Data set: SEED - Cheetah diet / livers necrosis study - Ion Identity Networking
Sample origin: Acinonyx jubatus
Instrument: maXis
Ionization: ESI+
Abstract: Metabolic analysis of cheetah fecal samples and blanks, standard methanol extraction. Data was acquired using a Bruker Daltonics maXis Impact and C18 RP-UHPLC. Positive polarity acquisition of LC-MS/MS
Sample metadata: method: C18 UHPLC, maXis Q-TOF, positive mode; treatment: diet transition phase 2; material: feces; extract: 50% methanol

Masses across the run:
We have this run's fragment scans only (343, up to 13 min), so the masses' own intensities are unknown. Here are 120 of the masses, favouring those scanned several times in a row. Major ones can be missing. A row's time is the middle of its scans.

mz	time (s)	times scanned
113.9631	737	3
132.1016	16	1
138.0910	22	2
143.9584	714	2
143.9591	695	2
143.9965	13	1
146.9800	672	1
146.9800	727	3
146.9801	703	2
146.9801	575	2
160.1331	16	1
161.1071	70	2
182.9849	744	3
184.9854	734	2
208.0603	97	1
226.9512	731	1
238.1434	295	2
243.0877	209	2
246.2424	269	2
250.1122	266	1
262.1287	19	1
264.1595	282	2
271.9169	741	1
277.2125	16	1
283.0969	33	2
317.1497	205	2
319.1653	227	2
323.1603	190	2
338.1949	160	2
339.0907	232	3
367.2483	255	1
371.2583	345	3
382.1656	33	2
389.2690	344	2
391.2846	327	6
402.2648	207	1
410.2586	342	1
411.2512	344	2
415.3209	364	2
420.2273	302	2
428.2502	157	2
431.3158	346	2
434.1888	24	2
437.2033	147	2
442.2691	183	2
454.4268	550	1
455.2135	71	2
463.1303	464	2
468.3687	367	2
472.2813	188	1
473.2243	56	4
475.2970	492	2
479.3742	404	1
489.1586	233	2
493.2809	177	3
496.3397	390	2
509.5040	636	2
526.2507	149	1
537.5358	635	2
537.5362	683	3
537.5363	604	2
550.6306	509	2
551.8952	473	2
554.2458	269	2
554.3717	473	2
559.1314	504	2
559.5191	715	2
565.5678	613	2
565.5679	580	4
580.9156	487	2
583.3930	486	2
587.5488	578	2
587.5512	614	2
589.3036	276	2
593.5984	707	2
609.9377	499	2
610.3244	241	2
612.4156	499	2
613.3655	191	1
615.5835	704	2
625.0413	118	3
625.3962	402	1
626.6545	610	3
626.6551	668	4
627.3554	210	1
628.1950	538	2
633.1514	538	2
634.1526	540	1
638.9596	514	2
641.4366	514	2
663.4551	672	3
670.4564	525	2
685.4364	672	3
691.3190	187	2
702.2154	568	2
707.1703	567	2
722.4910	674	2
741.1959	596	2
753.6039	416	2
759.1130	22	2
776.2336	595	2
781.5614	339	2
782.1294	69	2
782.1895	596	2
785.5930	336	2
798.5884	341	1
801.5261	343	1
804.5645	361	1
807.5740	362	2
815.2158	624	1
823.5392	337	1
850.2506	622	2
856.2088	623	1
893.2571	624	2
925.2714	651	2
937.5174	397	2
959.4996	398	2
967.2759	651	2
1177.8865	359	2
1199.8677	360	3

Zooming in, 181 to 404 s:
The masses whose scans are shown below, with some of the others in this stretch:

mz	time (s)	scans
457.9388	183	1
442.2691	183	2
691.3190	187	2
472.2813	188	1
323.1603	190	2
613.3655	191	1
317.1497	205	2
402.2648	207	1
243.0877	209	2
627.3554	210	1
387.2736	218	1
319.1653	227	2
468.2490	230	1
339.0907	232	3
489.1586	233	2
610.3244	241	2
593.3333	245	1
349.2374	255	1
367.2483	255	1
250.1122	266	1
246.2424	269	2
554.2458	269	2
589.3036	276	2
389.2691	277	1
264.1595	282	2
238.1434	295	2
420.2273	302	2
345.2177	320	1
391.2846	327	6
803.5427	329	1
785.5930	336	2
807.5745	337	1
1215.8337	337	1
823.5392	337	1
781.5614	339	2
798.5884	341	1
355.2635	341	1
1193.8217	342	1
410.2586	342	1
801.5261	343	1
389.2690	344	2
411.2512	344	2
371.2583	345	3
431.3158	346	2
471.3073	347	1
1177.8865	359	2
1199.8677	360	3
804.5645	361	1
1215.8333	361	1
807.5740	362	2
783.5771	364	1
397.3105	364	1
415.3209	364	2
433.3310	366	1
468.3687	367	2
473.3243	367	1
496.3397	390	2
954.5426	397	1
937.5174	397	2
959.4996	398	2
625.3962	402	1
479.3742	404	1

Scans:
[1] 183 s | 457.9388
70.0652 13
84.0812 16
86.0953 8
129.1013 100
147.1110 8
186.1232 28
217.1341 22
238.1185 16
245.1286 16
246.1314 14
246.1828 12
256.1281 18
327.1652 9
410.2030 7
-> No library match. No confident formula. Low-mass fragments fit 84.0812 C5H10N+, 70.0652 C4H8N+. Commonly read as 84.0812 (lysine or pipecolate immonium), though other structures fit.

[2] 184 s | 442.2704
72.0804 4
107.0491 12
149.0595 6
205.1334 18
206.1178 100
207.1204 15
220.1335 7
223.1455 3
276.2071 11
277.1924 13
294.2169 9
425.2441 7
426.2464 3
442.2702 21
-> C25H36N3O4+; most likely C25H35N3O4 as [M+H]+. No structure assigned. Likely class: Phenols.
Ranked candidates for C25H35N3O4 [M+H]+:
- NCCCCN(CCCNC(=O)CCc1ccc(O)cc1)C(=O)CCc1ccc(O)cc1 (in silico) (0.11)
- O=C(CCc1ccc(O)cc1)NCCCCNCCCNC(=O)CCc1ccc(O)cc1 (in silico) (0.05)
- none of these (0.84)
Peak assignments:
- 72.0804: C4H10N+
- 107.0491: C7H7O+
- 149.0595: C9H9O2+
- 205.1334: C12H17N2O+
- 206.1178: C12H16NO2+
- 220.1335: C13H18NO2+
- 276.2071: C16H26N3O+
- 294.2169: C16H28N3O2+
- 425.2441: C25H33N2O4+ loss of NH3
- 442.2702: C25H36N3O4+ (precursor)

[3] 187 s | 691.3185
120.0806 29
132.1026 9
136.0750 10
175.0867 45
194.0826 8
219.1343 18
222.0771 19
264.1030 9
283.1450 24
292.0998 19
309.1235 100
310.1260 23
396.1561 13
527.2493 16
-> Best ion formula, uncertain: C33H47N4O12+.
Peak assignments:
- 120.0806: C8H10N+
- 132.1026: C6H14NO2+
- 136.0750: C8H10NO+
- 175.0867: C10H11N2O+
- 219.1343: C9H19N2O4+
- 309.1235: C18H17N2O3+

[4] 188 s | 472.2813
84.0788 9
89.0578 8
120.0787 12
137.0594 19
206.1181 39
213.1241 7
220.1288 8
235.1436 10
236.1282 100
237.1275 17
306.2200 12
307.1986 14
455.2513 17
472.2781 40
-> Best ion formula, uncertain: C26H38N3O5+.
Ranked candidates for C26H37N3O5 [M+H]+:
- COc1cc(CCC(=O)NCCCN(CCCCN)C(=O)CCc2ccc(O)cc2)ccc1O (in silico) (0.07)
- COc1cc(CCC(=O)NCCCCNCCCNC(=O)CCc2ccc(O)cc2)ccc1O (in silico) (0.03)
- none of these (0.90)
Peak assignments:
- 137.0594: C8H9O2+
- 220.1288: C8H18N3O4+
- 235.1436: C13H19N2O2+
- 236.1282: C13H18NO3+
- 237.1275: C17H17O+
- 306.2200: C22H28N+
- 455.2513: C26H35N2O5+ loss of NH3
- 472.2781: C26H38N3O5+ (precursor)

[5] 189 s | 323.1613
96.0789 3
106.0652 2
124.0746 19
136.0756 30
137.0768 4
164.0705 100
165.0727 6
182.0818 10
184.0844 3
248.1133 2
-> Best ion formula, uncertain: C16H23N2O5+.
Peak assignments:
- 124.0746: C7H10NO+
- 136.0756: C8H10NO+
- 164.0705: C9H10NO2+

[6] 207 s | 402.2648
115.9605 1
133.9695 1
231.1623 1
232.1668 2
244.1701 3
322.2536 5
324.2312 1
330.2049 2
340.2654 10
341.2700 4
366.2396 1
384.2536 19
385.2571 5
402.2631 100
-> C24H36NO4+; most likely C24H35NO4 as [M+H]+. No structure assigned.
Peak assignments:
- 324.2312: C22H30NO+ loss of C2H6O3
- 330.2049: C20H28NO3+ loss of C4H8O
- 384.2536: C24H34NO3+ loss of H2O
- 402.2631: C24H36NO4+ (precursor)

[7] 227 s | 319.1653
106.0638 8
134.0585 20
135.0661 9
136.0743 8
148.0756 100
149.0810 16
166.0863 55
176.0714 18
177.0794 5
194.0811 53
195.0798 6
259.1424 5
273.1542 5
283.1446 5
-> C17H23N2O4+; most likely C17H22N2O4 as [M+H]+. No structure assigned.
Peak assignments:
- 148.0756: C9H10NO+
- 166.0863: C9H12NO2+
- 194.0811: C10H12NO3+
- 195.0798: C14H11O+
- 259.1424: C15H19N2O2+ loss of C2H4O2
- 283.1446: C17H19N2O2+ loss of 2 H2O

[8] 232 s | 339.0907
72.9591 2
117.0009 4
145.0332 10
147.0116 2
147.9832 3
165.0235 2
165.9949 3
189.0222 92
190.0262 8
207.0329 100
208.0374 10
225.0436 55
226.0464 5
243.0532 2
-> Likely siloxane background ion.

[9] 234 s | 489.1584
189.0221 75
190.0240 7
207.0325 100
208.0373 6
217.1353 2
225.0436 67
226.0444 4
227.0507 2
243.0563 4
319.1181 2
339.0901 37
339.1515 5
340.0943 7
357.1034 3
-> Likely siloxane background ion.

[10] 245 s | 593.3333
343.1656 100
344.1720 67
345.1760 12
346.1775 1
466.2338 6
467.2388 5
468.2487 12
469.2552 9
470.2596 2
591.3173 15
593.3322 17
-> C33H45N4O6+; most likely C33H44N4O6 as [M+H]+. No structure assigned. Likely class: Tetrapyrroles and derivatives.
Ranked candidates for C33H44N4O6 [M+H]+:
- CCC1=C(C)C(=O)NC1CC1=NC(=Cc2[nH]c(CC3NC(=O)C(CC)C3C)c(C)c2CCC(=O)O)C(CCC(=O)O)=C1C (in silico) (0.12)
- CCC=C(C)C(Cc1[nH]c(C=C2N=C(CC3NC(=O)C(C)=C3CC)C(C)=C2CCC(=O)O)c(CCC(=O)O)c1C)NC=O (0.04)
- none of these (0.84)
Peak assignments:
- 343.1656: C19H23N2O4+
- 344.1720: C19H24N2O4+•
- 468.2487: C26H34N3O5+
- 593.3322: C33H45N4O6+ (precursor)

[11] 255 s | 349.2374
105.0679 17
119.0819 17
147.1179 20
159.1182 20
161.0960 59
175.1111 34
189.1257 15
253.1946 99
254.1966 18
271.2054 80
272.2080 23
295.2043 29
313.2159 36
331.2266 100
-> [M+H]+ of C21H32O4; best candidate, uncertain: Alfadolone, CC12CC(=O)C3C(CCC4CC(O)CCC43C)C1CCC2C(=O)CO. Likely class: Steroids and steroid derivatives.
Ranked candidates for C21H32O4 [M+H]+:
- Alfadolone, CC12CC(=O)C3C(CCC4CC(O)CCC43C)C1CCC2C(=O)CO (0.52)
- CC(=O)C1(O)CCC2C3CCC4CC(O)CCC4(C)C3C(=O)CC21C (0.19)
- CC12CCC3C(CCC4=CC(=O)CC(O)C43C)C1CCC2C(O)CO (0.05)
- CC(=O)C1CCC2C3CCC4CC(O)C(O)CC4(C)C3C(=O)CC12C (0.03)
- none of these (0.21)
Peak assignments:
- 161.0960: C11H13O+
- 175.1111: C12H15O+
- 253.1946: C19H25+
- 271.2054: C19H27O+ loss of C2H6O3
- 295.2043: C21H27O+ loss of 3 H2O
- 313.2159: C21H29O2+ loss of 2 H2O
- 331.2266: C21H31O3+ loss of H2O

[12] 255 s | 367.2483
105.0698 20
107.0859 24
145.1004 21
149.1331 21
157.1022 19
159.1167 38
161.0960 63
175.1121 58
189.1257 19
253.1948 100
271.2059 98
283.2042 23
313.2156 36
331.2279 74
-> [M+H]+ of C21H34O5; best candidate, uncertain: Cortolone, CC12CCC(O)CC1CCC1C2C(=O)CC2(C)C1CCC2(O)C(O)CO. Likely class: Steroids and steroid derivatives.
Ranked candidates for C21H34O5 [M+H]+:
- Cortolone, CC12CCC(O)CC1CCC1C2C(=O)CC2(C)C1CCC2(O)C(O)CO (0.55)
- none of these (0.45)
Peak assignments:
- 105.0698: C8H9+
- 107.0859: C8H11+
- 145.1004: C11H13+
- 149.1331: C11H17+
- 159.1167: C12H15+
- 161.0960: C11H13O+
- 175.1121: C12H15O+
- 253.1948: C19H25+
- 271.2059: C19H27O+
- 283.2042: C20H27O+
- 313.2156: C21H29O2+ loss of 3 H2O

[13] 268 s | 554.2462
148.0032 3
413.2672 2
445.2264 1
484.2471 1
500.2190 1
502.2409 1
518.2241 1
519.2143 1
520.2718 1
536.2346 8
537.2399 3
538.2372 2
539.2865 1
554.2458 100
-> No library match. Tentative formulas, best first: C34H37NO4P+, score 0.10. Neutral losses: H2O to 536.2346, 2 H2O to 518.2241.

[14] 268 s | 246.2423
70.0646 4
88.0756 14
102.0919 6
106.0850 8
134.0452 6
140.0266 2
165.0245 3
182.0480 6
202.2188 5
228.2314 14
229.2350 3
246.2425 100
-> The ion is C14H32NO2+. A better scan would help confirm this.
Peak assignments:
- 228.2314: C14H30NO+ loss of H2O
- 246.2425: C14H32NO2+ (precursor)

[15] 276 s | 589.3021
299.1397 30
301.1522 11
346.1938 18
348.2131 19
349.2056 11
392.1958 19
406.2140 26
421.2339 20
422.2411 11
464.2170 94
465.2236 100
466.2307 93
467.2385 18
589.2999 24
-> C33H41N4O6+; most likely C33H40N4O6 as [M+H]+. No structure assigned. Likely class: Tetrapyrroles and derivatives.
Ranked candidates for C33H40N4O6 [M+H]+:
- CC=C1C(=CC2=NC(=Cc3[nH]c(CC4NC(=O)C(CC)=C4C)c(C)c3CCC(=O)O)C(CCC(=O)O)=C2C)NC(=O)C1C (in silico) (0.13)
- none of these (0.87)
Peak assignments:
- 299.1397: C20H17N3+•
- 301.1522: C14H23NO6+•
- 348.2131: C15H30N3O6+
- 392.1958: C23H26N3O3+
- 421.2339: C22H33N2O6+
- 422.2411: C25H32N3O3+
- 464.2170: C26H30N3O5+
- 465.2236: C26H31N3O5+•
- 466.2307: C26H32N3O5+
- 467.2385: C26H33N3O5+•
- 589.2999: C33H41N4O6+ (precursor)

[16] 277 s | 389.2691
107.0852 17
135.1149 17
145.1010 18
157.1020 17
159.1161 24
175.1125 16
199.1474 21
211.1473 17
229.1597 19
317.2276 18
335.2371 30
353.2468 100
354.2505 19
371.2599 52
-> C24H37O4+; most likely C24H40O6 as [M+H-2H2O]+. No structure assigned. Likely class: Steroids and steroid derivatives.
Ranked candidates:
- 3beta,7alpha,12alpha-Trihydroxychol-5-en-24-oic Acid, CC(CCC(=O)O)C1CCC2C3C(O)C=C4CC(O)CCC4(C)C3CC(O)C12C as [M+H-H2O]+ (0.11)
- CC(CCC(=O)O)C1CCC2C3C(O)C(O)C4CC(O)CCC4(C)C3CC(O)C12C as [M+H-2H2O]+ (0.05)
- CC(CCC(=O)O)C1CCC2C3C(=O)C(O)C4CC(O)CCC4(C)C3CCC12C as [M+H-H2O]+ (0.04)
- none of these (0.80)
Peak assignments:
- 107.0852: C8H11+
- 145.1010: C11H13+
- 159.1161: C12H15+
- 199.1474: C15H19+
- 211.1473: C16H19+
- 335.2371: C24H31O+ loss of 3 H2O
- 353.2468: C24H33O2+ loss of 2 H2O

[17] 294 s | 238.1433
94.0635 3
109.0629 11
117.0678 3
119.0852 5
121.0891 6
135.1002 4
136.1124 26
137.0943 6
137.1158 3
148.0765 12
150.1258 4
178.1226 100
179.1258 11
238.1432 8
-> C13H20NO3+; most likely C13H19NO3 as [M+H]+. No structure assigned. A better scan would help confirm this.
Peak assignments:
- 119.0852: C9H11+
- 136.1124: C9H14N+
- 178.1226: C11H16NO+ loss of C2H4O2
- 238.1432: C13H20NO3+ (precursor)

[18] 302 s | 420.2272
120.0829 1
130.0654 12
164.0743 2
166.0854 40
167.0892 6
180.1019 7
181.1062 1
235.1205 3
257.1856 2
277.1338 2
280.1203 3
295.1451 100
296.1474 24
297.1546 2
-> Best ion formula, uncertain: C25H30N3O3+. This ion alone may not settle the call.

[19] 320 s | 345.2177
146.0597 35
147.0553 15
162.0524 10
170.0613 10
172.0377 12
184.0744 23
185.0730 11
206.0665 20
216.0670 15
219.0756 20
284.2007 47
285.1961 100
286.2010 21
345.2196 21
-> C20H29N2O3+; most likely C20H28N2O3 as [M+H]+. No structure assigned.
Peak assignments:
- 146.0597: C9H8NO+
- 147.0553: C8H7N2O+
- 219.0756: C11H11N2O3+
- 284.2007: C19H26NO+ loss of CH3NO2
- 285.1961: C18H25N2O+ loss of C2H4O2
- 345.2196: C20H29N2O3+ (precursor)

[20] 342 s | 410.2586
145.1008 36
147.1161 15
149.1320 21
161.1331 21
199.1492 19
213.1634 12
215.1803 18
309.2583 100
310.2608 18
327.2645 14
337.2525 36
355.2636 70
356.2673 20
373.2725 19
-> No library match. No confident formula. Low-mass fragments fit 149.1320 C11H17+, 147.1161 C11H15+, 145.1008 C11H13+.

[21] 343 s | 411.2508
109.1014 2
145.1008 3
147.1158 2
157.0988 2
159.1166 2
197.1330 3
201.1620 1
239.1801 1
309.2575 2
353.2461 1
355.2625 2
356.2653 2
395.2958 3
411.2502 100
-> [M+Na]+ of C24H36O4; best candidate, uncertain: 3,12-Diketocholanic acid, CC(CCC(=O)O)C1CCC2C3CCC4CC(=O)CCC4(C)C3CC(=O)C12C. Likely class: Steroids and steroid derivatives.
Ranked candidates for C24H36O4 [M+Na]+:
- 3,12-Diketocholanic acid, CC(CCC(=O)O)C1CCC2C3CCC4CC(=O)CCC4(C)C3CC(=O)C12C (0.52)
- none of these (0.48)
Peak assignments:
- 109.1014: C8H13+
- 145.1008: C11H13+
- 147.1158: C11H15+
- 159.1166: C12H15+
- 309.2575: C23H33+
- 353.2461: C24H33O2+
- 411.2502: C24H36NaO4+ (precursor)

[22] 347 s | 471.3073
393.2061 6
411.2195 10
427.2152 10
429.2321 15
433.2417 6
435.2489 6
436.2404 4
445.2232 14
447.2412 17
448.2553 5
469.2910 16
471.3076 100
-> The ion is C27H44NaO5+. This ion alone may not settle the call.

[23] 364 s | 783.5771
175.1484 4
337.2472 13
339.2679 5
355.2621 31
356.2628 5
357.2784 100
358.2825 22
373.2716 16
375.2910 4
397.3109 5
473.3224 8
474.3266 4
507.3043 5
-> Tentatively CC(CCC(=O)O)C1CCC2C3C(O)CC4CC(OC(=O)CCC(C)C5CCC6C7C(O)CC8CC(O)CCC8(C)C7CC(O)C56C)CCC4(C)C3CCC12C or a related isomer (C48H78O8, [M+H]+).
Ranked candidates for C48H78O8 [M+H]+:
- CC(CCC(=O)O)C1CCC2C3C(O)CC4CC(OC(=O)CCC(C)C5CCC6C7C(O)CC8CC(O)CCC8(C)C7CC(O)C56C)CCC4(C)C3CCC12C (0.38)
- CC(CCC(=O)OC1CCC2(C)C(C1)CC(O)C1C2CC(O)C2(C)C(C(C)CCC(=O)O)CCC12)C1CCC2C3CCC4CC(O)CCC4(C)C3CC(O)C12C (0.10)
- CC(CCC(=O)OC1CCC2(C)C(C1)CC(O)C1C2CC(O)C2(C)C(C(C)CCC(=O)O)CCC12)C1CCC2C3C(O)CC4CC(O)CCC4(C)C3CCC12C (0.07)
- none of these (0.45)
Peak assignments:
- 339.2679: C24H35O+
- 355.2621: C24H35O2+
- 357.2784: C24H37O2+
- 373.2716: C24H37O3+

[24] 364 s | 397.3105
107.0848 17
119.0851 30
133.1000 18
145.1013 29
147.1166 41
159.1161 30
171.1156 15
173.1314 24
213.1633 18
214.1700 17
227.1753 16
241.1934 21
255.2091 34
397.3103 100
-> Best ion formula, uncertain: C27H41O2+.
Peak assignments:
- 107.0848: C8H11+
- 119.0851: C9H11+
- 133.1000: C10H13+
- 145.1013: C11H13+
- 147.1166: C11H15+
- 159.1161: C12H15+
- 171.1156: C13H15+
- 173.1314: C13H17+
- 213.1633: C16H21+
- 255.2091: C19H27+
- 397.3103: C27H41O2+ (precursor)

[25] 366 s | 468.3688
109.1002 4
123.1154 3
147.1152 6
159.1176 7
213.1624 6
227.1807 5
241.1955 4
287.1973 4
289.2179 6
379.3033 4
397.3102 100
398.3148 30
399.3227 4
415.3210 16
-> Likely trihydroxycholestanoic acid, CC(CCCC(C)C1CCC2C3C(O)CC4CC(O)CCC4(C)C3CC(O)C12C)C(=O)O or a close isomer (C27H46O5, [M+NH4]+). Likely class: Steroids and steroid derivatives. A better scan would help confirm this.
Ranked candidates for C27H46O5 [M+NH4]+:
- trihydroxycholestanoic acid, CC(CCCC(C)C1CCC2C3C(O)CC4CC(O)CCC4(C)C3CC(O)C12C)C(=O)O (0.10)
- CCCC1C(O)C2C(CC(O)C3(C)C(C(C)CCC(=O)O)CCC23)C2(C)CCC(O)CC12 (0.06)
- 1beta,3alpha,7alpha-trihydroxy-5beta-cholestan-26-oic acid, CC(CCCC(C)C1CCC2C3C(O)CC4CC(O)CC(O)C4(C)C3CCC12C)C(=O)O (0.05)
- CC(CCCC(C)C1CC(O)C2C3C(O)CC4CC(O)CCC4(C)C3CCC12C)C(=O)O (0.04)
- none of these (0.75)
Peak assignments:
- 213.1624: C16H21+
- 241.1955: C18H25+
- 397.3102: C27H41O2+
- 415.3210: C27H43O3+ loss of 2 H2O + NH3

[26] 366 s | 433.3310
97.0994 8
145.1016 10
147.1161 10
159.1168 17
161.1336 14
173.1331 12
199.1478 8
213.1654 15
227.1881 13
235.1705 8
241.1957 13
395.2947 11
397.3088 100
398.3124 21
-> Likely trihydroxycholestanoic acid, CC(CCCC(C)C1CCC2C3C(O)CC4CC(O)CCC4(C)C3CC(O)C12C)C(=O)O or a close isomer (C27H46O5, [M+H-H2O]+). Likely class: Steroids and steroid derivatives.
Ranked candidates:
- trihydroxycholestanoic acid, CC(CCCC(C)C1CCC2C3C(O)CC4CC(O)CCC4(C)C3CC(O)C12C)C(=O)O as [M+H-H2O]+ (0.12)
- 3beta,7alpha-Dihydroxy-5-cholestenoate, CC(CCCC(C)C1CCC2C3C(O)C=C4CC(O)CCC4(C)C3CCC12C)C(=O)O as [M+H]+ (0.04)
- 3beta,4beta-dihydroxycholest-5-en-26-oate, CC(CCCC(C)C1CCC2C3CC=C4C(O)C(O)CCC4(C)C3CCC12C)C(=O)O as [M+H]+ (0.04)
- none of these (0.80)
Peak assignments:
- 145.1016: C11H13+
- 147.1161: C11H15+
- 159.1168: C12H15+
- 199.1478: C15H19+
- 397.3088: C27H41O2+ loss of 2 H2O

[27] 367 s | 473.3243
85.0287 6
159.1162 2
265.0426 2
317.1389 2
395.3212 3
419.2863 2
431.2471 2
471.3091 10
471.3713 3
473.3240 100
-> Comes out with scan 25, and the two masses fit one molecule, C27H46O5, as [M+NH4]+ there and [M+Na]+ here. The ion is then C27H46NaO5+.

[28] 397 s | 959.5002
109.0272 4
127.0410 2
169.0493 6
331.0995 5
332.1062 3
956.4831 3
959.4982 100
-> Best ion formula, uncertain: C49H76NaO17+. A better scan would help confirm this.
Peak assignments:
- 109.0272: C6H5O2+
- 169.0493: C8H9O4+
- 331.0995: C12H20NaO9+
- 959.4982: C49H76NaO17+ (precursor)

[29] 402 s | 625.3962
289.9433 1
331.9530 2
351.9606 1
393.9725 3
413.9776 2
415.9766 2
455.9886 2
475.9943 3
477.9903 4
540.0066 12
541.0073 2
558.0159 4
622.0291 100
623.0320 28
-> Best ion formula, uncertain: C34H57O10+. The call may need more than this one scan. Much of the strong signal is not assigned to this ion.

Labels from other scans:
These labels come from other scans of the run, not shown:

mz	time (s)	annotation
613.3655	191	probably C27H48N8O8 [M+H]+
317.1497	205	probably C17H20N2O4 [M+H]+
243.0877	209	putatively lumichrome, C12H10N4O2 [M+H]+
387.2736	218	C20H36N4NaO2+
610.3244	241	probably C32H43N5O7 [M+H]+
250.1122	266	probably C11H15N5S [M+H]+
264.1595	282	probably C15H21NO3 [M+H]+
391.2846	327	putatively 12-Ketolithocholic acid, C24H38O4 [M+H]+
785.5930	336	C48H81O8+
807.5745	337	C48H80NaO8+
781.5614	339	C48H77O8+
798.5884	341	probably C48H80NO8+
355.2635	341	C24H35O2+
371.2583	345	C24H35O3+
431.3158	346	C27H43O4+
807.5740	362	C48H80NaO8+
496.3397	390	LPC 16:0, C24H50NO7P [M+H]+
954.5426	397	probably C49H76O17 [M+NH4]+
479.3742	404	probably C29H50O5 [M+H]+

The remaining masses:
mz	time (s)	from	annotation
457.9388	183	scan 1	not assigned
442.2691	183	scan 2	probably C25H35N3O4 [M+H]+
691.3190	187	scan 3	tentatively C33H47N4O12+
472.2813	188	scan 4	tentatively C26H38N3O5+
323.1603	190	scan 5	tentatively C16H23N2O5+
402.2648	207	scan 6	probably C24H35NO4 [M+H]+
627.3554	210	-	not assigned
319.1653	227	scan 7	probably C17H22N2O4 [M+H]+
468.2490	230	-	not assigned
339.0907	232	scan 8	probably a siloxane background ion
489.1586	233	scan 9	probably a siloxane background ion
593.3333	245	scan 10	probably C33H44N4O6 [M+H]+
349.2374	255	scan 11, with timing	tentatively Alfadolone, C21H32O4 [M+H]+, though it may just be [M+H-H2O]+ of the molecule that gives 367.2483 (tentatively Cortolone)
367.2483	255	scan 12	tentatively Cortolone, C21H34O5 [M+H]+
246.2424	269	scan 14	probably C14H32NO2+
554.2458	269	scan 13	not assigned
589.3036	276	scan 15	probably C33H40N4O6 [M+H]+
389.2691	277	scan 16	probably C24H40O6 [M+H-2H2O]+
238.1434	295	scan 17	probably C13H19NO3 [M+H]+
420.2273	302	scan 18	tentatively C25H30N3O3+
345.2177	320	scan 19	probably C20H28N2O3 [M+H]+
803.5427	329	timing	probably [2M+Na]+ of the molecule that gives 391.2846 (putatively 12-Ketolithocholic acid)
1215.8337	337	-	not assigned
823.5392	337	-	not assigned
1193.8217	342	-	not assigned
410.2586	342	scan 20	not assigned
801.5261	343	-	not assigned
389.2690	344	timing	probably [M+H]+ of the molecule that gives 411.2512 (tentatively 3,12-Diketocholanic acid)
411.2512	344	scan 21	tentatively 3,12-Diketocholanic acid, C24H36O4 [M+Na]+
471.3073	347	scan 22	probably C27H44NaO5+
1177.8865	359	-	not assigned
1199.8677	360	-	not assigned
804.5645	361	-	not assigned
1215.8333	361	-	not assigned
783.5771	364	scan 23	tentatively CC(CCC(=O)O)C1CCC2C3C(O)CC4CC(OC(=O)CCC(C)C5CCC6C7C(O)CC8CC(O)CCC8(C)C7CC(O)C56C)CCC4(C)C3CCC12C or an isomer, C48H78O8 [M+H]+
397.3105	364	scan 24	tentatively C27H41O2+
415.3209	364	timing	probably [M+H-2H2O]+ of the molecule that gives 468.3687 (likely trihydroxycholestanoic acid or an isomer)
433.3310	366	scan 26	likely trihydroxycholestanoic acid or an isomer, C27H46O5 [M+H-H2O]+
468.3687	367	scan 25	likely trihydroxycholestanoic acid or an isomer, C27H46O5 [M+NH4]+
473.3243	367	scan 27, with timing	probably [M+Na]+ of the molecule that gives 468.3687 (likely trihydroxycholestanoic acid or an isomer)
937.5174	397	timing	probably [M+H]+ of the molecule that gives 954.5426 (C49H76O17)
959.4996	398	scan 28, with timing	probably [M+Na]+ of the molecule that gives 954.5426 (C49H76O17)
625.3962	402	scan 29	tentatively C34H57O10+ (the spectrum may be mixed)

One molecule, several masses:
- At 327 s, 2 masses probably come from one molecule, putatively 12-Ketolithocholic acid (C24H38O4): 391.2846 [M+H]+ and 803.5427 [2M+Na]+.
- At 344 s, 2 masses probably come from one molecule, tentatively 3,12-Diketocholanic acid (C24H36O4): 411.2512 [M+Na]+ and 389.2690 [M+H]+.
- At 367 s, 3 masses probably come from one molecule, likely trihydroxycholestanoic acid or an isomer (C27H46O5): 468.3687 [M+NH4]+, 473.3243 [M+Na]+ and 415.3209 [M+H-2H2O]+.
- At 397 s, 3 masses probably come from one molecule, C49H76O17: 954.5426 [M+NH4]+, 937.5174 [M+H]+ and 959.4996 [M+Na]+.